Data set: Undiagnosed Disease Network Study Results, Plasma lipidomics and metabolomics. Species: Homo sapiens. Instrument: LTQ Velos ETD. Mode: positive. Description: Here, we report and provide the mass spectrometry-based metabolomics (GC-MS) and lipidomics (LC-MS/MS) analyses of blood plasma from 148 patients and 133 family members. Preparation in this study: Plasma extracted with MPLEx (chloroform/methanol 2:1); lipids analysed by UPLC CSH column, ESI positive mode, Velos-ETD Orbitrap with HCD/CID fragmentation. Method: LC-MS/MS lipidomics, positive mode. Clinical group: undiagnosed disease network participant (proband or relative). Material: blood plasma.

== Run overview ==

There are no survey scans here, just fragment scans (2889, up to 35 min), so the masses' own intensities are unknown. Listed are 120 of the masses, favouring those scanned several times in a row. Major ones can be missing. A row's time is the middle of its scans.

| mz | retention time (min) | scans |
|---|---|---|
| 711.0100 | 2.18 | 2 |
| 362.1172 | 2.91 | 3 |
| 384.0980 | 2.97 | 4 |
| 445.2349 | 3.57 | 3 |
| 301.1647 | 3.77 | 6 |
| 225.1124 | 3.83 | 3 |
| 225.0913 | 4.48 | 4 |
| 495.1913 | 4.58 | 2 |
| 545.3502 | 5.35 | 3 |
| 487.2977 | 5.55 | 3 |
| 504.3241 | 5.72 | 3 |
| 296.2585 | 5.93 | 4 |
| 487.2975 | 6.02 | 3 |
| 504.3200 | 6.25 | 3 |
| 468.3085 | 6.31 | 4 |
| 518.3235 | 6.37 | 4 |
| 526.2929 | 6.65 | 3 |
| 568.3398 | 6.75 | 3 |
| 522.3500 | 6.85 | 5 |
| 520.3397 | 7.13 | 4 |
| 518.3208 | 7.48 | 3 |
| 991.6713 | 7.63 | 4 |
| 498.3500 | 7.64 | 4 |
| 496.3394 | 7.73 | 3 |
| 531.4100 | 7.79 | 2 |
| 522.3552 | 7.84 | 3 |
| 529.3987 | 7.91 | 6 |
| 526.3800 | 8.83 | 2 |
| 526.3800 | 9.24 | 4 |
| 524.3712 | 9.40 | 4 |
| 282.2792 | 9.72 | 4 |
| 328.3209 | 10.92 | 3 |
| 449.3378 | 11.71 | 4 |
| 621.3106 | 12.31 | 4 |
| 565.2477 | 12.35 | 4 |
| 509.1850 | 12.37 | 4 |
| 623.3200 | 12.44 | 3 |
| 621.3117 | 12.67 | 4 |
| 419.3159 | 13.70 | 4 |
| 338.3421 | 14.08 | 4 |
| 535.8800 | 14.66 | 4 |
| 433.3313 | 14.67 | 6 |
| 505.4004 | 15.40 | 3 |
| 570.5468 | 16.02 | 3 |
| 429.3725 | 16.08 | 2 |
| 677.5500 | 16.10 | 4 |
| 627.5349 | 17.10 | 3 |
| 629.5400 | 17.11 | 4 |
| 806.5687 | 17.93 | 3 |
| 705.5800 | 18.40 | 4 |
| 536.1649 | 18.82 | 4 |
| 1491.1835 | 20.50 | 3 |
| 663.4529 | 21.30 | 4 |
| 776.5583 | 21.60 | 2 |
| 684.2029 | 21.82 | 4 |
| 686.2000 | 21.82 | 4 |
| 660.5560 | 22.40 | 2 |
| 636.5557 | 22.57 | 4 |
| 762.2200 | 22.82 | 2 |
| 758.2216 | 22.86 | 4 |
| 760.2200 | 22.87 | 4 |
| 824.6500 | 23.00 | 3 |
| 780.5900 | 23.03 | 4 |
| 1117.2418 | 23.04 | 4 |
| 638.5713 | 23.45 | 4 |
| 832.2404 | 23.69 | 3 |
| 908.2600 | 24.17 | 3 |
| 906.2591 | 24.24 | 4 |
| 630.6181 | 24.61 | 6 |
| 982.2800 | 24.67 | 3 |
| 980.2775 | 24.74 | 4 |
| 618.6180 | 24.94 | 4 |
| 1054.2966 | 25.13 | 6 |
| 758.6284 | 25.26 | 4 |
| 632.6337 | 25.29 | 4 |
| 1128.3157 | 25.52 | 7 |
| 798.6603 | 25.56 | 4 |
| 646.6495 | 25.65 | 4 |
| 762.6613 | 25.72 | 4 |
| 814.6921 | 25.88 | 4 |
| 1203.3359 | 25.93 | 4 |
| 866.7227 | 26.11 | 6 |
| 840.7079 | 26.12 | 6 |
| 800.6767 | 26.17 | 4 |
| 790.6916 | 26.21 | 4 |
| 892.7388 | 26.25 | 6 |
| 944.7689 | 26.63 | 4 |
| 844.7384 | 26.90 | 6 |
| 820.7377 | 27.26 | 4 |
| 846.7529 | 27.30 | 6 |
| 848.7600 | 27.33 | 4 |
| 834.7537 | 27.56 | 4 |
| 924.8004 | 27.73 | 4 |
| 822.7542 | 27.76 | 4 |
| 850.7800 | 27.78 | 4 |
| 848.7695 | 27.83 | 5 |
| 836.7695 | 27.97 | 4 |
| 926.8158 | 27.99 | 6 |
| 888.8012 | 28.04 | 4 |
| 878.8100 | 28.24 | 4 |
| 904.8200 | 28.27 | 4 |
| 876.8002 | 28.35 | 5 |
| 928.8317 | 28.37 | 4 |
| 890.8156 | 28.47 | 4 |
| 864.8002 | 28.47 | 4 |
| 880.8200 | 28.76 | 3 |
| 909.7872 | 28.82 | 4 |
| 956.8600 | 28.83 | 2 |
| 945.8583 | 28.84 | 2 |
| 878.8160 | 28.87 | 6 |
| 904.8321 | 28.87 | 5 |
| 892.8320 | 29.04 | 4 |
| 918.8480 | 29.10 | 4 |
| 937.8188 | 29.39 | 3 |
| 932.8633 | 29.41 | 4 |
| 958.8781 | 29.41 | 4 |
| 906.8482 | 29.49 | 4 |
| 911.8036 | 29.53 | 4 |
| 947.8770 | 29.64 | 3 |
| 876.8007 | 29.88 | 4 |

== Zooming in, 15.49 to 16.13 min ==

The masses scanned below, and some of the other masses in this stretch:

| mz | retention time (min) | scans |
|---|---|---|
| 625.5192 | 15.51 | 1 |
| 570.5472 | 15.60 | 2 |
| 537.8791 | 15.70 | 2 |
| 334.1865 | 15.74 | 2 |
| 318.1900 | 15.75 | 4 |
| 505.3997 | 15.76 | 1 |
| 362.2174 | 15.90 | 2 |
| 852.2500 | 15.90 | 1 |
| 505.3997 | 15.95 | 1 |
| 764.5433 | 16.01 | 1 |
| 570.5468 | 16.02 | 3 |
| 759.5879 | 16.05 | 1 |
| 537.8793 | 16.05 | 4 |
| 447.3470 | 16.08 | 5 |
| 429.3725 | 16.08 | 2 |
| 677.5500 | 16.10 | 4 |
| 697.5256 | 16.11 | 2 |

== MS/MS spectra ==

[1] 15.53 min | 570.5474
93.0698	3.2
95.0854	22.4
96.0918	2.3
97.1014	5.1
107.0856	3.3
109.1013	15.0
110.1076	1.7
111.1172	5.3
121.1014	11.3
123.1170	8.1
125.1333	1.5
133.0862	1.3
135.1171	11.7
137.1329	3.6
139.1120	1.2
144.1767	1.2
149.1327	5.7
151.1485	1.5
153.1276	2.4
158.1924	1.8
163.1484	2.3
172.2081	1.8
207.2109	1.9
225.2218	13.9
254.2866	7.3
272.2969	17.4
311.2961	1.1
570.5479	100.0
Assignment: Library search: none. No formula scored well. By mass alone: 163.1484 C12H19+, 153.1276 C10H17O+, 151.1485 C11H19+, 149.1327 C11H17+, 139.1120 C9H15O+, 137.1329 C10H17+, 135.1171 C10H15+, 133.0862 C6H13O3+, 123.1170 C9H15+, 121.1014 C9H13+, 111.1172 C8H15+, 109.1013 C8H13+, 107.0856 C8H11+, 97.1014 C7H13+, 95.0854 C7H11+, 93.0698 C7H9+.

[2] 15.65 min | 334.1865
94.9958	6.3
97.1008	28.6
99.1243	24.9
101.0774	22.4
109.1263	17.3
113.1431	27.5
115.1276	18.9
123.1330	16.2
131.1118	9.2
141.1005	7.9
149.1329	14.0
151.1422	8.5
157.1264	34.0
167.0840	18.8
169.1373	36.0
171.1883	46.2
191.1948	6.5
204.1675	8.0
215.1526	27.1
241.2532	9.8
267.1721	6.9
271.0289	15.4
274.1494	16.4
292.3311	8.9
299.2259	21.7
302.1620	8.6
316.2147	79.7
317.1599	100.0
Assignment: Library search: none. No formula scored well. Mass differences fit NH3 to 317.1599. By mass alone: 97.1008 C7H13+.

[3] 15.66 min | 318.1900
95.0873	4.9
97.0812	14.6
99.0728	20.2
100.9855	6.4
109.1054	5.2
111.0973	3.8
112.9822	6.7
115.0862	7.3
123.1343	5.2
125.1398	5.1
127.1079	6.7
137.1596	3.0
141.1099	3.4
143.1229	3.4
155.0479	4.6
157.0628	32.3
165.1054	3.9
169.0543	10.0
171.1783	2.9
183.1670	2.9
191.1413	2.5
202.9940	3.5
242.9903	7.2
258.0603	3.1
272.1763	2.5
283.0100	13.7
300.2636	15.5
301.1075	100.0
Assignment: Composition C15H28NO6+; not identified further. This scan alone may not settle the call. Some main peaks are unassigned, so the spectrum may be mixed.

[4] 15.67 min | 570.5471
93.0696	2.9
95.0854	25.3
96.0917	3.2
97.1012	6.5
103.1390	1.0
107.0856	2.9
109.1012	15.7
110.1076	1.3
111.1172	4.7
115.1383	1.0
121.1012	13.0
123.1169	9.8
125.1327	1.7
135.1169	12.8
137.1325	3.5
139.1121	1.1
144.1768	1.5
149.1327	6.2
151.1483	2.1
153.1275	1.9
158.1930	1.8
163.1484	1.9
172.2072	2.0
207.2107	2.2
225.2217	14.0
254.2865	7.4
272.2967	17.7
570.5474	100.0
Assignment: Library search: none. No formula scored well. By mass alone: 163.1484 C12H19+, 153.1275 C10H17O+, 151.1483 C11H19+, 149.1327 C11H17+, 137.1325 C10H17+, 135.1169 C10H15+, 125.1327 C9H17+, 123.1169 C9H15+, 121.1012 C9H13+, 111.1172 C8H15+, 109.1012 C8H13+, 107.0856 C8H11+, 97.1012 C7H13+, 95.0854 C7H11+, 93.0696 C7H9+.

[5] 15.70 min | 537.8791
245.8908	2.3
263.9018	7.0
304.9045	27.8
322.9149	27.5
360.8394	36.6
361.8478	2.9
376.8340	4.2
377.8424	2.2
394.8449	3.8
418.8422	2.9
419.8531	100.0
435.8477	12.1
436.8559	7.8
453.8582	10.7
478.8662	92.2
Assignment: Reads as inorganic or metal-containing ion.

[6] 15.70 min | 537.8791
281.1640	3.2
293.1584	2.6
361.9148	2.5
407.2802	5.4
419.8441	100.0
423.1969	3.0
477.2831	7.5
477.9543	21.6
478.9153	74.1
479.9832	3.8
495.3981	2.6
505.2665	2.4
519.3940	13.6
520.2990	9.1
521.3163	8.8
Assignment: Reads as inorganic or metal-containing ion. This scan alone may not settle the call.

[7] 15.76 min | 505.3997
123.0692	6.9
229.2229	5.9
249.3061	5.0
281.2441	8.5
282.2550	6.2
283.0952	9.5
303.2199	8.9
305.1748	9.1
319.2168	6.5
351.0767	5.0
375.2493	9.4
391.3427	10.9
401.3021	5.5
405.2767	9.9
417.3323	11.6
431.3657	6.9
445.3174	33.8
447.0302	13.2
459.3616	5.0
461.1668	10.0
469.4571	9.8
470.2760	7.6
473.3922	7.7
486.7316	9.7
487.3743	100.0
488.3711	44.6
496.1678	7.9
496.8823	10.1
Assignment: Best ion formula, uncertain: C30H53N2O4+.

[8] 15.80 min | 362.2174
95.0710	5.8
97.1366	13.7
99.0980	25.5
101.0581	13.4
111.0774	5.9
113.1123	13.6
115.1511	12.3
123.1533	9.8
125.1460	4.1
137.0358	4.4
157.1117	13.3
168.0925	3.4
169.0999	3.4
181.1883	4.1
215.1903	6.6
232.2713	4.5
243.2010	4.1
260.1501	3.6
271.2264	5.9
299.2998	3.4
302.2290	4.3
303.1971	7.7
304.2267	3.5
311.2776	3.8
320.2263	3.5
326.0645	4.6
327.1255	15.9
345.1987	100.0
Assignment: Composition C17H32NO7+; not identified further. This scan alone may not settle the call.

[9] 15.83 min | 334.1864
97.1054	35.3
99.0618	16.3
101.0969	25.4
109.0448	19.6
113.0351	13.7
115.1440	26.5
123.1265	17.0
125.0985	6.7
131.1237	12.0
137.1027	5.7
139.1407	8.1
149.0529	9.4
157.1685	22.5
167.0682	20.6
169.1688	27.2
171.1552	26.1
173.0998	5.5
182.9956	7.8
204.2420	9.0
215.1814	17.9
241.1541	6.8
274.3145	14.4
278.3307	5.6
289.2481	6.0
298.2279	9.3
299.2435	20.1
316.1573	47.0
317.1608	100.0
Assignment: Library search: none. No formula scored well. Mass differences fit NH3 to 317.1608. By mass alone: 113.0351 C4H5N2O2+.

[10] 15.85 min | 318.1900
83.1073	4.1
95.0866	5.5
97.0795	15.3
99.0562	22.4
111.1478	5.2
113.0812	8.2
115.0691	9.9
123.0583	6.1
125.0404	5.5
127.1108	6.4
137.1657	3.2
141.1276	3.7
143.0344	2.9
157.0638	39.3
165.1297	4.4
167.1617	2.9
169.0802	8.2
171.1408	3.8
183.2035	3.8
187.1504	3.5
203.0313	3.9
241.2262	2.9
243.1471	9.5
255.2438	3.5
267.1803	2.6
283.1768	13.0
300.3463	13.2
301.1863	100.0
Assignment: Composition C15H28NO6+; not identified further. This scan alone may not settle the call.

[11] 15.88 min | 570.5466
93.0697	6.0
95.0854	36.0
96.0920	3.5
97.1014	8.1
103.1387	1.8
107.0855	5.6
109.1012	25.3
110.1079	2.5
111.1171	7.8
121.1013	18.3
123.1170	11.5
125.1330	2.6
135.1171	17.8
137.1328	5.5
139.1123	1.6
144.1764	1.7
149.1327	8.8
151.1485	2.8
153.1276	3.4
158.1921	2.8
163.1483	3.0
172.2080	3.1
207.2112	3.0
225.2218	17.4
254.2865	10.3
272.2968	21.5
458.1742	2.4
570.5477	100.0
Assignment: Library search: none. No formula scored well. By mass alone: 163.1483 C12H19+, 153.1276 C10H17O+, 151.1485 C11H19+, 149.1327 C11H17+, 137.1328 C10H17+, 135.1171 C10H15+, 125.1330 C9H17+, 123.1170 C9H15+, 121.1013 C9H13+, 111.1171 C8H15+, 109.1012 C8H13+, 107.0855 C8H11+, 97.1014 C7H13+, 95.0854 C7H11+, 93.0697 C7H9+.

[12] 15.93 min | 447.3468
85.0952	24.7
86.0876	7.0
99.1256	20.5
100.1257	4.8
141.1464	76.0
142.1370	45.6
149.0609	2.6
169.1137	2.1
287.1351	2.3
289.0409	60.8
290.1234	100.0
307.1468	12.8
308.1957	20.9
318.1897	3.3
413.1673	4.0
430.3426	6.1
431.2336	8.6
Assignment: Best ion formula, uncertain: C28H47O4+. This scan alone may not settle the call. Some main peaks are unassigned, so the spectrum may be mixed.

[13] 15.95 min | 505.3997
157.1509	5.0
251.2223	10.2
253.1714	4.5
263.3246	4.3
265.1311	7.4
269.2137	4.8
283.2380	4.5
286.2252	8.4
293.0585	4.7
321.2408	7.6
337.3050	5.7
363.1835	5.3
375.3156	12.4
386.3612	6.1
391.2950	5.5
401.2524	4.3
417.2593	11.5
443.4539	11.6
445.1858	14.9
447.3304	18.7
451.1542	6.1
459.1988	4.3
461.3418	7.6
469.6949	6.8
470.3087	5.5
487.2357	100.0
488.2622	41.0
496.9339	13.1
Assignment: Best ion formula, uncertain: C30H53N2O4+. This scan alone may not settle the call.

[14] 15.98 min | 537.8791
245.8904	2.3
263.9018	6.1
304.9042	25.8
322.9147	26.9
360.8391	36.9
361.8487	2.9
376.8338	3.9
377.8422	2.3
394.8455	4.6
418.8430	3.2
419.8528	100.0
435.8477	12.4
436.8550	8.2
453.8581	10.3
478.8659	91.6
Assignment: Reads as inorganic or metal-containing ion.

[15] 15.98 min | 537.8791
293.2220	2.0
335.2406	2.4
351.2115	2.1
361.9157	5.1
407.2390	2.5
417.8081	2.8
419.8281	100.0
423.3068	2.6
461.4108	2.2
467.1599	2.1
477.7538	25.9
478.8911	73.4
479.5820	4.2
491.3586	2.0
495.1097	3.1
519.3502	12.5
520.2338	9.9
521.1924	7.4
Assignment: Reads as inorganic or metal-containing ion. This scan alone may not settle the call.

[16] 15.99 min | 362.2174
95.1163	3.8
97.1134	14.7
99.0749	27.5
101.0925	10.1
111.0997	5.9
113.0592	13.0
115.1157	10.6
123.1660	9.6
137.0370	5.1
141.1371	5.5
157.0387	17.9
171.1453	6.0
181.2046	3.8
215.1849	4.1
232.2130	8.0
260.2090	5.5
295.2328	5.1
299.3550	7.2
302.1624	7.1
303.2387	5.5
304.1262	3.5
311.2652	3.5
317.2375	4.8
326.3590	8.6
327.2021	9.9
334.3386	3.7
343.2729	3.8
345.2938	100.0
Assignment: Composition C17H32NO7+; not identified further. This scan alone may not settle the call.

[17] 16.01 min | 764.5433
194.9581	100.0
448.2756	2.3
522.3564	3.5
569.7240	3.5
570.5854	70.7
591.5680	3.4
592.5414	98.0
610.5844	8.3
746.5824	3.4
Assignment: Best ion formula, uncertain: C40H79NO10P+. This scan alone may not settle the call.
Peaks:
592.5414: C34H75NO4P+

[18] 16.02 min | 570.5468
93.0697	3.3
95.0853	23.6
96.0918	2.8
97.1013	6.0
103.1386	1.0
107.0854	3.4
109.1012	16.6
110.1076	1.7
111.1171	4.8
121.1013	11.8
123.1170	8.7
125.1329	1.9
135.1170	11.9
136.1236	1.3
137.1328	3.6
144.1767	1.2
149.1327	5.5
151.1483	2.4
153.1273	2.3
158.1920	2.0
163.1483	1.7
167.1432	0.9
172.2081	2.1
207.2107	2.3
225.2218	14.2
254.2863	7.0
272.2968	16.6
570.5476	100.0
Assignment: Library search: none. No formula scored well. By mass alone: 163.1483 C12H19+, 153.1273 C10H17O+, 151.1483 C11H19+, 149.1327 C11H17+, 137.1328 C10H17+, 135.1170 C10H15+, 125.1329 C9H17+, 123.1170 C9H15+, 121.1013 C9H13+, 111.1171 C8H15+, 109.1012 C8H13+, 107.0854 C8H11+, 97.1013 C7H13+, 95.0853 C7H11+, 93.0697 C7H9+.

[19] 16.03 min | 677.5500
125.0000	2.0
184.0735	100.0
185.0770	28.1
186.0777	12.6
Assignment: Reads as inorganic or metal-containing ion. This scan alone may not settle the call.

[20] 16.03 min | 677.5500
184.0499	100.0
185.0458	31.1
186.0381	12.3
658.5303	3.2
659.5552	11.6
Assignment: Reads as inorganic or metal-containing ion. This scan alone may not settle the call.

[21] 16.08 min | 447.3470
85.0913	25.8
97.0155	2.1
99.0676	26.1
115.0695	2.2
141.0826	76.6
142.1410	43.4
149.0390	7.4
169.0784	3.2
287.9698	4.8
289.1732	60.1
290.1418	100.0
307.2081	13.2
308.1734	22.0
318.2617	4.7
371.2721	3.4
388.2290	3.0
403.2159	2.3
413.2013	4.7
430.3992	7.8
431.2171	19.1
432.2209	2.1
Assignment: Best ion formula, uncertain: C28H47O4+. This scan alone may not settle the call. Some main peaks are unassigned, so the spectrum may be mixed.

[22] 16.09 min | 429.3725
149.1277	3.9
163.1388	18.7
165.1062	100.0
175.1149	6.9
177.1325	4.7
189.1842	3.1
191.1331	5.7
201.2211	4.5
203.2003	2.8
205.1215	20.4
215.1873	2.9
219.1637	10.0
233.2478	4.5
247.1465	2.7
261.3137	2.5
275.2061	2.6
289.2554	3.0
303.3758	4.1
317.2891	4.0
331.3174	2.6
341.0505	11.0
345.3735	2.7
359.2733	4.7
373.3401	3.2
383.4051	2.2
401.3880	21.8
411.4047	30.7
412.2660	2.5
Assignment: Composition C29H49O2+; not identified further. This scan alone may not settle the call. Some main peaks are unassigned, so the spectrum may be mixed.

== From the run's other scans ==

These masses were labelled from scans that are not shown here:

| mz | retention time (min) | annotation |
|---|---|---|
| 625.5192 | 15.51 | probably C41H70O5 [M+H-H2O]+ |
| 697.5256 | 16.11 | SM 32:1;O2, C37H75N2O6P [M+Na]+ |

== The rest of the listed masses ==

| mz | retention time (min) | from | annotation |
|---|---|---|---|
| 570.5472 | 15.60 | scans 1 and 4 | unlabelled |
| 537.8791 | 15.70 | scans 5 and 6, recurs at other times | probably an inorganic or metal-containing ion (perhaps background, or a peak's tail) |
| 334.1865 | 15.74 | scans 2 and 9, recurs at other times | unlabelled (perhaps background, or a peak's tail) |
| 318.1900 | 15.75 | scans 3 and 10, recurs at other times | probably C15H28NO6+ (the spectrum may be mixed) (perhaps background, or a peak's tail) |
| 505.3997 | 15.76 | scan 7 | tentatively C30H53N2O4+ |
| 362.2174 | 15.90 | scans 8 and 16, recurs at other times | probably C17H32NO7+ (perhaps background, or a peak's tail) |
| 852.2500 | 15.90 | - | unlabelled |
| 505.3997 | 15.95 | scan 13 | tentatively C30H53N2O4+ |
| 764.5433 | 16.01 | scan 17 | tentatively C40H79NO10P+ |
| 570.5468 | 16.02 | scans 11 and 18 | unlabelled |
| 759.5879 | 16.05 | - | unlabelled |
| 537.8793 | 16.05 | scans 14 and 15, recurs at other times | probably an inorganic or metal-containing ion (perhaps background, or a peak's tail) |
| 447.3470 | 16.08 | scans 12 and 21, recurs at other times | tentatively C28H47O4+ (the spectrum may be mixed) (perhaps background, or a peak's tail) |
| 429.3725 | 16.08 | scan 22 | probably C29H49O2+ (the spectrum may be mixed) |
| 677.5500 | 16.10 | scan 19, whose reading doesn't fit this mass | unlabelled |